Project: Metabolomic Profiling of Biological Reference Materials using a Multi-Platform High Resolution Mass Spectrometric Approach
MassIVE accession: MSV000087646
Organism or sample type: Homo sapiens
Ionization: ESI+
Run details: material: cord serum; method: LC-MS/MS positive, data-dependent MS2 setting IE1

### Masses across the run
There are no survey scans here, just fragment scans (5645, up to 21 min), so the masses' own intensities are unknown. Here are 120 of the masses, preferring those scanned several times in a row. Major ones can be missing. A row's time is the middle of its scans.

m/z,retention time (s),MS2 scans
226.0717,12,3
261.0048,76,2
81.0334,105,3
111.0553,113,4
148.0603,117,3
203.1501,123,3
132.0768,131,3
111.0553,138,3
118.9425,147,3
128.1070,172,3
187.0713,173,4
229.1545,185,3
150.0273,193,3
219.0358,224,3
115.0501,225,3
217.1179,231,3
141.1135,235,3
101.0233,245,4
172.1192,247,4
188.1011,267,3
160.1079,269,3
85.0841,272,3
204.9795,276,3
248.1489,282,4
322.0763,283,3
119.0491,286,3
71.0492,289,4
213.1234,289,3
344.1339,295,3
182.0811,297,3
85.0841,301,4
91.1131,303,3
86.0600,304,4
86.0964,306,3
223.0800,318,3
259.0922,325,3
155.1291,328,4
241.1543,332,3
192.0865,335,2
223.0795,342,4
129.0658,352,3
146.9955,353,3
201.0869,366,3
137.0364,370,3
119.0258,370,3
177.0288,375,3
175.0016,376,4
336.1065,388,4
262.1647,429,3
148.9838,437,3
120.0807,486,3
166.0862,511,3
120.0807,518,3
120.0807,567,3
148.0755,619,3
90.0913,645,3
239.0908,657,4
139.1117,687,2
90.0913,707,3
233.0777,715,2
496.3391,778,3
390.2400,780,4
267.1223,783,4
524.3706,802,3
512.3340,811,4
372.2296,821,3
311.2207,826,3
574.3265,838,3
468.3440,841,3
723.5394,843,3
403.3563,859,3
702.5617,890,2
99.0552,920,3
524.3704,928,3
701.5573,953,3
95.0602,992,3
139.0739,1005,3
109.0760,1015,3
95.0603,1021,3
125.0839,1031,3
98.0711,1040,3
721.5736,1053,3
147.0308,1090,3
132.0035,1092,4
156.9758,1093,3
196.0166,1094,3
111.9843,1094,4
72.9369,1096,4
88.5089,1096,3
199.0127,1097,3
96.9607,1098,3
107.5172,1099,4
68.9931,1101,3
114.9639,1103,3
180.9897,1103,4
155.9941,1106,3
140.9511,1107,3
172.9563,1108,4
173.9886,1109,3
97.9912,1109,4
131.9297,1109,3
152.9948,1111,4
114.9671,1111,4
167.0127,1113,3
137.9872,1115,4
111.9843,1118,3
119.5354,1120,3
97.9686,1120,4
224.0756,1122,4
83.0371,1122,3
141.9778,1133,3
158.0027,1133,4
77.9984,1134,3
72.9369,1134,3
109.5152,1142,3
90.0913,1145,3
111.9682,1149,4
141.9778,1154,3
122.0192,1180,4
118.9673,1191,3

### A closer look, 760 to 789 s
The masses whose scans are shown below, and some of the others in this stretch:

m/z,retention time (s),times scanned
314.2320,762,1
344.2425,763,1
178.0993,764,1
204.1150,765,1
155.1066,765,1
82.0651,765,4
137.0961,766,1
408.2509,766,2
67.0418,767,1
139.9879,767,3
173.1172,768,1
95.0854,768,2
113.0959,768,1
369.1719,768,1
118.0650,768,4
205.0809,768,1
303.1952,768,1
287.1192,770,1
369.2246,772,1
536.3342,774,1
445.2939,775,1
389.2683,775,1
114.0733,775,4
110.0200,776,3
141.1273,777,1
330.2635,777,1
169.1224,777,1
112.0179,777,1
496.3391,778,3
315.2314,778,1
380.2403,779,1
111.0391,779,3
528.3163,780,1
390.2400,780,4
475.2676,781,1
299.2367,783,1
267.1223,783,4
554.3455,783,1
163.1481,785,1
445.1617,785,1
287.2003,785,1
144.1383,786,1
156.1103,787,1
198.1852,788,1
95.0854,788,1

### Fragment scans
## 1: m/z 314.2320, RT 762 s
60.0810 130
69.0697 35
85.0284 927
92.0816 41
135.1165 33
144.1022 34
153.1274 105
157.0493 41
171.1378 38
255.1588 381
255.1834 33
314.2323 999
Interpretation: CAR 10:1, C17H32NO4, [M]+ (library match). Belongs to acylcarnitine.
Peak formulas, by exact mass: 314.2323 = precursor; 255.1588 = C14H23O4+; 153.1274 = C10H17O+; 135.1165 = C10H15+; 85.0284 = C4H5O2+; 60.0810 = C3H10N+

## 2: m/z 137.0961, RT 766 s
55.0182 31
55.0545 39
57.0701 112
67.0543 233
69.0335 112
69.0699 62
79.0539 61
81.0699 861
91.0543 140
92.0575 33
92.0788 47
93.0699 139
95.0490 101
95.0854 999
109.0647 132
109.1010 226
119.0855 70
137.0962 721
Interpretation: The ion is C9H13O+.
Peak formulas, by exact mass: 137.0962 = precursor; 119.0855 = C9H11+; 109.1010 = C8H13+; 109.0647 = C7H9O+; 95.0854 = C7H11+; 95.0490 = C6H7O+; 93.0699 = C7H9+; 91.0543 = C7H7+; 81.0699 = C6H9+; 79.0539 = C6H7+; 69.0699 = C5H9+; 69.0335 = C4H5O+; 67.0543 = C5H7+; 57.0701 = C4H9+
Candidates for C9H12O [M+H]+, with the chance of each: 4-Ethyl-2-methylphenol, CCc1ccc(O)c(C)c1 (0.05); 2-Ethyl-6-methylphenol, CCc1cccc(C)c1O (0.04); Cc1ccc(C(C)O)cc1 (0.04); 2-Ethyl-4-methylphenol, CCc1cc(C)ccc1O (0.03); none of these (0.84)

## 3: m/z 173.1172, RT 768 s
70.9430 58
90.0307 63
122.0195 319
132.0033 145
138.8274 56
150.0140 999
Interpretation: Ion formula probably C9H17O3+. Another ion of the same compound would help confirm this. Much of the strong signal is not assigned to this ion.

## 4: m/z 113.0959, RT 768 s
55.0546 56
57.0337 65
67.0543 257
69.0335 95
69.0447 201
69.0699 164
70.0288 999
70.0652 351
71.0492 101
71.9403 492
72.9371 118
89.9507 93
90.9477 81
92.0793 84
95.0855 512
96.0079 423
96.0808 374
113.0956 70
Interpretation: Mass differences fit H2O to 95.0855, C3H6 to 71.0492, C2H6O to 67.0543. Low-mass fragments fit 95.0855 C7H11+, 71.0492 C4H7O+, 70.0652 C4H8N+, 69.0699 C5H9+, 69.0447 C3H5N2+, 69.0335 C4H5O+, 67.0543 C5H7+, 57.0337 C3H5O+, 55.0546 C4H7+. No confident formula. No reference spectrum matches.

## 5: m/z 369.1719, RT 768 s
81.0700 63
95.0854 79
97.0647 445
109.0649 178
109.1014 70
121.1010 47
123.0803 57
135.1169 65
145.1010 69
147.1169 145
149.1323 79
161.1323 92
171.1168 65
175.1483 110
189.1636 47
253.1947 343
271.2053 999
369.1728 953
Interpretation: [M+H]+, C19H28O5S, CC12CCC(=O)C=C1CCC1C2CCC2(C)C(OS(=O)(=O)O)CCC12, testosterone sulfate [level 2]. Compound class: Lipids and lipid-like molecules > Steroids and steroid derivatives.
Peak formulas, by exact mass: 369.1728 = precursor; 271.2053 = C19H27O+ (*C1CCC2C3CCC4=CC(=O)CCC4(C)C3CCC12C); 189.1636 = C14H21+; 175.1483 = C13H19+; 171.1168 = C13H15+; 161.1323 = C12H17+; 149.1323 = C11H17+; 147.1169 = C11H15+; 145.1010 = C11H13+; 135.1169 = C10H15+; 123.0803 = C8H11O+; 121.1010 = C9H13+; 109.0649 = C7H9O+; 97.0647 = C6H9O+; 95.0854 = C7H11+; 81.0700 = C6H9+

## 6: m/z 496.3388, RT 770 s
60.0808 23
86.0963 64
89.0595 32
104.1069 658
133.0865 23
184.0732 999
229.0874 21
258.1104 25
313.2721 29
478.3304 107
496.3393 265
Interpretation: [M+H]+ of LPC 16:0, C24H50NO7P (rule-based lipid annotation).
Peak formulas, by exact mass: 496.3393 = precursor; 478.3304 = C24H49NO6P+; 184.0732 = C5H15NO4P+; 104.1069 = C5H14NO+; 86.0963 = C5H12N+

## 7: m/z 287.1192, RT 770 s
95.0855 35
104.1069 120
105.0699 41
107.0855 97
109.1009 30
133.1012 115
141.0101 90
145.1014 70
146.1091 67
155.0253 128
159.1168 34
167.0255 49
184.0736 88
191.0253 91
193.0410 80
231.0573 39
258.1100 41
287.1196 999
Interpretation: Mass differences fit C4H8 to 231.0573. Low-mass fragments fit 159.1168 C12H15+, 145.1014 C11H13+, 133.1012 C10H13+, 109.1009 C8H13+, 107.0855 C8H11+, 105.0699 C8H9+, 95.0855 C7H11+. Tentative formulas, best first: C16H16FN2O2+, score 0.19. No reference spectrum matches.

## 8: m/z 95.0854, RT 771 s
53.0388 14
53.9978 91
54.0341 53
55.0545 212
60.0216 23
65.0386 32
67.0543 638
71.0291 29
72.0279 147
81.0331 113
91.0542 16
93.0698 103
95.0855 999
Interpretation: Ion formula probably C7H11+. May be an in-source fragment.
Peak formulas, by exact mass: 95.0855 = precursor; 67.0543 = C5H7+; 65.0386 = C5H5+; 55.0545 = C4H7+

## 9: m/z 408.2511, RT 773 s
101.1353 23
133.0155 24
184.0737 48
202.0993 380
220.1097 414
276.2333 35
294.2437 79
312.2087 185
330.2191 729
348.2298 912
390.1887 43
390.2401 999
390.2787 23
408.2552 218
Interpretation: Mass differences fit H2O to 390.2401, C2H4O2 to 348.2298. Tentative formulas, best first: C19H39NO6P+, score 0.64. Top candidate: [M+H]+ of C19H38NO6P. If C19H39NO6P+: assigned product ions: 390.2401 C19H37NO5P+, 348.2298 C17H35NO4P+, 330.2191 C17H33NO3P+, 294.2437 C18H32NO2+, 220.1097 C9H19NO3P+, 184.0737 C5H15NO4P+. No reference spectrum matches.

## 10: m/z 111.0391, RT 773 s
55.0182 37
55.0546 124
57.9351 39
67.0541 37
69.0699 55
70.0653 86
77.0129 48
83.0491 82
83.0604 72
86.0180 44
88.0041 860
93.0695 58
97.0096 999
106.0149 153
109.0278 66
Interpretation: No confident formula. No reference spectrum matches.

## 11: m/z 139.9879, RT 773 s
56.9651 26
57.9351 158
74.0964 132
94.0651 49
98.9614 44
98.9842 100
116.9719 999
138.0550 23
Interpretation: Likely inorganic or metal-containing ion.

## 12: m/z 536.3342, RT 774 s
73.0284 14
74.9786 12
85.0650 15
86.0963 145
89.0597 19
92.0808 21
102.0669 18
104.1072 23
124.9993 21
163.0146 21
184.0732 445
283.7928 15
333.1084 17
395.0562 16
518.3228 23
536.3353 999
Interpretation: C26H51NO8P+; most likely C26H50NO8P as [M+H]+. No structure assigned. Class: Glycerophospholipids.
Peak formulas, by exact mass: 536.3353 = precursor; 518.3228 = C26H49NO7P+; 184.0732 = C5H15NO4P+; 163.0146 = C5H8O4P+; 124.9993 = C2H6O4P+; 104.1072 = C5H14NO+; 89.0597 = C4H9O2+; 86.0963 = C5H12N+

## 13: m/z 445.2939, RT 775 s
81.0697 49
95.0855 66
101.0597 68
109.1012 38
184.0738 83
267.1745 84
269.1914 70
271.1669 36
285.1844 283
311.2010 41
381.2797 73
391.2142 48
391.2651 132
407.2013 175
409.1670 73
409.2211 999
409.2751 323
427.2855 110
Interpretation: The ion is C27H41O5+.

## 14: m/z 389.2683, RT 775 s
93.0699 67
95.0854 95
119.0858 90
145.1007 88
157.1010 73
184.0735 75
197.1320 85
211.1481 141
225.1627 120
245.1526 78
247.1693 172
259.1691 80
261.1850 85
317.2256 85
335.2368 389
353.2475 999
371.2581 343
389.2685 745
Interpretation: The ion is C24H37O4+. Class: Steroids and steroid derivatives.
Peak formulas, by exact mass: 389.2685 = precursor; 371.2581 = C24H35O3+; 353.2475 = C24H33O2+; 335.2368 = C24H31O+; 317.2256 = C24H29+; 261.1850 = C17H25O2+; 259.1691 = C17H23O2+; 247.1693 = C16H23O2+; 245.1526 = C16H21O2+; 211.1481 = C16H19+; 197.1320 = C15H17+; 157.1010 = C12H13+; 145.1007 = C11H13+; 119.0858 = C9H11+; 95.0854 = C7H11+; 93.0699 = C7H9+

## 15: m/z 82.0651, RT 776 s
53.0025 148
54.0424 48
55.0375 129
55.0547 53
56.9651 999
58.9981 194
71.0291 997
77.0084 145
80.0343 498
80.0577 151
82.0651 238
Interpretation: Ion formula probably C5H8N+. May be an in-source fragment. Much of the strong signal is not assigned to this ion.

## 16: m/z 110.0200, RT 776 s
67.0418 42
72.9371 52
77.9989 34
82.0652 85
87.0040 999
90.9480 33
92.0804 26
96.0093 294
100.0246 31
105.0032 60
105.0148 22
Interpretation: Likely inorganic or metal-containing ion.

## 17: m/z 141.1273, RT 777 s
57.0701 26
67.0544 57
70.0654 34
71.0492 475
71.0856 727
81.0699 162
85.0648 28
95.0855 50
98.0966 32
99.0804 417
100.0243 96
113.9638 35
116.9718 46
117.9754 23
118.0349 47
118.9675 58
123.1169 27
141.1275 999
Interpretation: The ion is C9H17O+. May be an in-source fragment.
Peak formulas, by exact mass: 141.1275 = precursor; 99.0804 = C6H11O+; 95.0855 = C7H11+; 81.0699 = C6H9+; 71.0856 = C5H11+; 71.0492 = C4H7O+; 67.0544 = C5H7+

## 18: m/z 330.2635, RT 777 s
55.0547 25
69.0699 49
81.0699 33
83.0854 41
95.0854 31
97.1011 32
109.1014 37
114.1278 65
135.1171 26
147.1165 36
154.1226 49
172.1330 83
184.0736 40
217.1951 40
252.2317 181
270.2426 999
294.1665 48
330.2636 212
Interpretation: C18H36NO4+; most likely C18H35NO4 as [M+H]+. No structure assigned.
Peak formulas, by exact mass: 330.2636 = precursor; 270.2426 = C16H32NO2+; 252.2317 = C16H30NO+; 172.1330 = C9H18NO2+; 154.1226 = C9H16NO+; 114.1278 = C7H16N+; 83.0854 = C6H11+; 69.0699 = C5H9+

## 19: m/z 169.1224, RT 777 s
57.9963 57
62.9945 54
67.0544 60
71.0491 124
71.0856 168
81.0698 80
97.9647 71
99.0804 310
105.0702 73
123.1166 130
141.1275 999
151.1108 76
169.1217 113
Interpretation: The ion is C10H17O2+.
Peak formulas, by exact mass: 169.1217 = precursor; 151.1108 = C10H15O+; 141.1275 = C9H17O+; 123.1166 = C9H15+; 105.0702 = C8H9+; 99.0804 = C6H11O+; 81.0698 = C6H9+; 71.0856 = C5H11+; 71.0491 = C4H7O+; 67.0544 = C5H7+

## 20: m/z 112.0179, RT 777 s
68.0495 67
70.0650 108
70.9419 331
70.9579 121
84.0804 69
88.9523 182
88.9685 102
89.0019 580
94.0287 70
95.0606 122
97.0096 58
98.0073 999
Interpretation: Likely inorganic or metal-containing ion. This scan alone may not settle the call.

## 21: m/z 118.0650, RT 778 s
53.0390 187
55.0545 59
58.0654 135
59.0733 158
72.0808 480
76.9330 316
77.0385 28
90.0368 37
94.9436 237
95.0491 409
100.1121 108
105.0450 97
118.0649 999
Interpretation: The ion is C8H8N+.

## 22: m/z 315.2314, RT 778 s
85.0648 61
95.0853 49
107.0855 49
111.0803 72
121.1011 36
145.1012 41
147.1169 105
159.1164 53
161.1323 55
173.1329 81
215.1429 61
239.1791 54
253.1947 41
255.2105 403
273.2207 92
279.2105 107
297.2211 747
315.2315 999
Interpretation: The ion is C21H31O2+. Class: Steroids and steroid derivatives.
Peak formulas, by exact mass: 315.2315 = precursor; 297.2211 = C21H29O+; 279.2105 = C21H27+; 273.2207 = C19H29O+; 255.2105 = C19H27+; 253.1947 = C19H25+; 239.1791 = C18H23+; 215.1429 = C15H19O+; 173.1329 = C13H17+; 161.1323 = C12H17+; 159.1164 = C12H15+; 147.1169 = C11H15+; 145.1012 = C11H13+; 121.1011 = C9H13+; 111.0803 = C7H11O+; 107.0855 = C8H11+; 95.0853 = C7H11+; 85.0648 = C5H9O+
Candidates, with the chance of each: CC(=O)C1CCC2(O)C3CCC4=CC(O)CCC4(C)C3CCC12C as [M+H-H2O]+ (0.04); 16-Dehydropregnenolone, CC(=O)C1=CCC2C3CC=C4CC(O)CCC4(C)C3CCC12C as [M+H]+ (0.04); 7alpha-hydroxypregnenolone, CC(=O)C1CCC2C3C(O)C=C4CC(O)CCC4(C)C3CCC12C as [M+H-H2O]+ (0.03); CC(=O)C1CCC2C3CC(O)C4CC(O)CCC4(C)C3=CCC12C as [M+H-H2O]+ (0.03); none of these (0.86)

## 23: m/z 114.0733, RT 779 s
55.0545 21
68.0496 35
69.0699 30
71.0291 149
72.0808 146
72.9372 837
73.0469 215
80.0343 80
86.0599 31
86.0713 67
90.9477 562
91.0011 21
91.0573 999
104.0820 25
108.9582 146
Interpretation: No confident formula. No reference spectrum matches.

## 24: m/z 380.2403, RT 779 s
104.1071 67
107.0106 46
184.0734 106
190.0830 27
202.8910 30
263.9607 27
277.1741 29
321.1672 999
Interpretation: Tentatively the lipid CAR 12:1;O (C19H35NO5, [M+Na]+).
Peak formulas, by exact mass: 321.1672 = C16H26NaO5+; 107.0106 = C4H4NaO2+; 104.1071 = C5H14NO+

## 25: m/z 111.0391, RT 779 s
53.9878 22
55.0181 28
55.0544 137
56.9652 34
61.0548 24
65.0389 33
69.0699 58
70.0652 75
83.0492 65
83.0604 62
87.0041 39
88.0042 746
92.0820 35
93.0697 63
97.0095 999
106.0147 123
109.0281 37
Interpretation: No confident formula. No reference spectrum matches.

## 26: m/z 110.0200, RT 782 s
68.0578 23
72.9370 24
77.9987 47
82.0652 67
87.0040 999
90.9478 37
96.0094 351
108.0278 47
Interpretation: Likely inorganic or metal-containing ion.

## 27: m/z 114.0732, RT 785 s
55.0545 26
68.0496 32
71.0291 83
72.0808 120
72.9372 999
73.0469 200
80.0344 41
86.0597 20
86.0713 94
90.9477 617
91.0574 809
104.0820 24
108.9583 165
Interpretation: No confident formula. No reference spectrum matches.

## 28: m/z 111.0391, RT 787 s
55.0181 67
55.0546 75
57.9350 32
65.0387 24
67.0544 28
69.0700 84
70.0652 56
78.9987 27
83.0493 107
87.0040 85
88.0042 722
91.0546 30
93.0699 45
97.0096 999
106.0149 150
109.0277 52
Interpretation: No confident formula. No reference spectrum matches.

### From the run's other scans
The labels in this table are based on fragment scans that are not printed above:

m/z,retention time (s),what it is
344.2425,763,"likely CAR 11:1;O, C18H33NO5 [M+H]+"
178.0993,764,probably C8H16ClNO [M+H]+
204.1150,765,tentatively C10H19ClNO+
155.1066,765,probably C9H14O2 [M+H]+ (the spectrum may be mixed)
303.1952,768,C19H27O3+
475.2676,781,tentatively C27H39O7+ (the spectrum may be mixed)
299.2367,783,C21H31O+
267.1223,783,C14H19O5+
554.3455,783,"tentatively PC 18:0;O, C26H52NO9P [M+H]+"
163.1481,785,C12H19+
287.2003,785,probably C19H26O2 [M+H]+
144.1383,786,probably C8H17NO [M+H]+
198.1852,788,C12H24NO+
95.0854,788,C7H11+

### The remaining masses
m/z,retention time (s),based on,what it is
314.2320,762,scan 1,"putatively CAR 10:1, C17H32NO4 [M]+"
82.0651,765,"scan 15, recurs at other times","tentatively C5H8N+ (the spectrum may be mixed) (perhaps background, or a peak's tail)"
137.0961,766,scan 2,C9H13O+
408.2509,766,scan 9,unknown
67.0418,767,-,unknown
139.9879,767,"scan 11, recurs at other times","probably an inorganic or metal-containing ion (perhaps background, or a peak's tail)"
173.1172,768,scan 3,tentatively C9H17O3+ (the spectrum may be mixed)
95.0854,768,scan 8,tentatively C7H11+
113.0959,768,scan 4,unknown
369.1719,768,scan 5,"putatively testosterone sulfate, C19H28O5S [M+H]+"
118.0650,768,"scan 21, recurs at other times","probably C8H8N+ (perhaps background, or a peak's tail)"
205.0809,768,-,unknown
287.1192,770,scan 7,unknown
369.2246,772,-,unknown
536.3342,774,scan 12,probably C26H50NO8P [M+H]+
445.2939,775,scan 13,probably C27H41O5+
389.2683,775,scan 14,C24H37O4+
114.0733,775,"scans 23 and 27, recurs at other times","unknown (perhaps background, or a peak's tail)"
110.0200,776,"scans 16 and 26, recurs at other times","probably an inorganic or metal-containing ion (perhaps background, or a peak's tail)"
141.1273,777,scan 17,C9H17O+
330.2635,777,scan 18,probably C18H35NO4 [M+H]+
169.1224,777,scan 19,C10H17O2+
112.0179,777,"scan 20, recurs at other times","probably an inorganic or metal-containing ion (perhaps background, or a peak's tail)"
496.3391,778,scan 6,"LPC 16:0, C24H50NO7P [M+H]+"
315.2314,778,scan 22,C21H31O2+
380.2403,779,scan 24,"tentatively CAR 12:1;O, C19H35NO5 [M+Na]+"
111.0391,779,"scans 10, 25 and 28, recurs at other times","unknown (perhaps background, or a peak's tail)"
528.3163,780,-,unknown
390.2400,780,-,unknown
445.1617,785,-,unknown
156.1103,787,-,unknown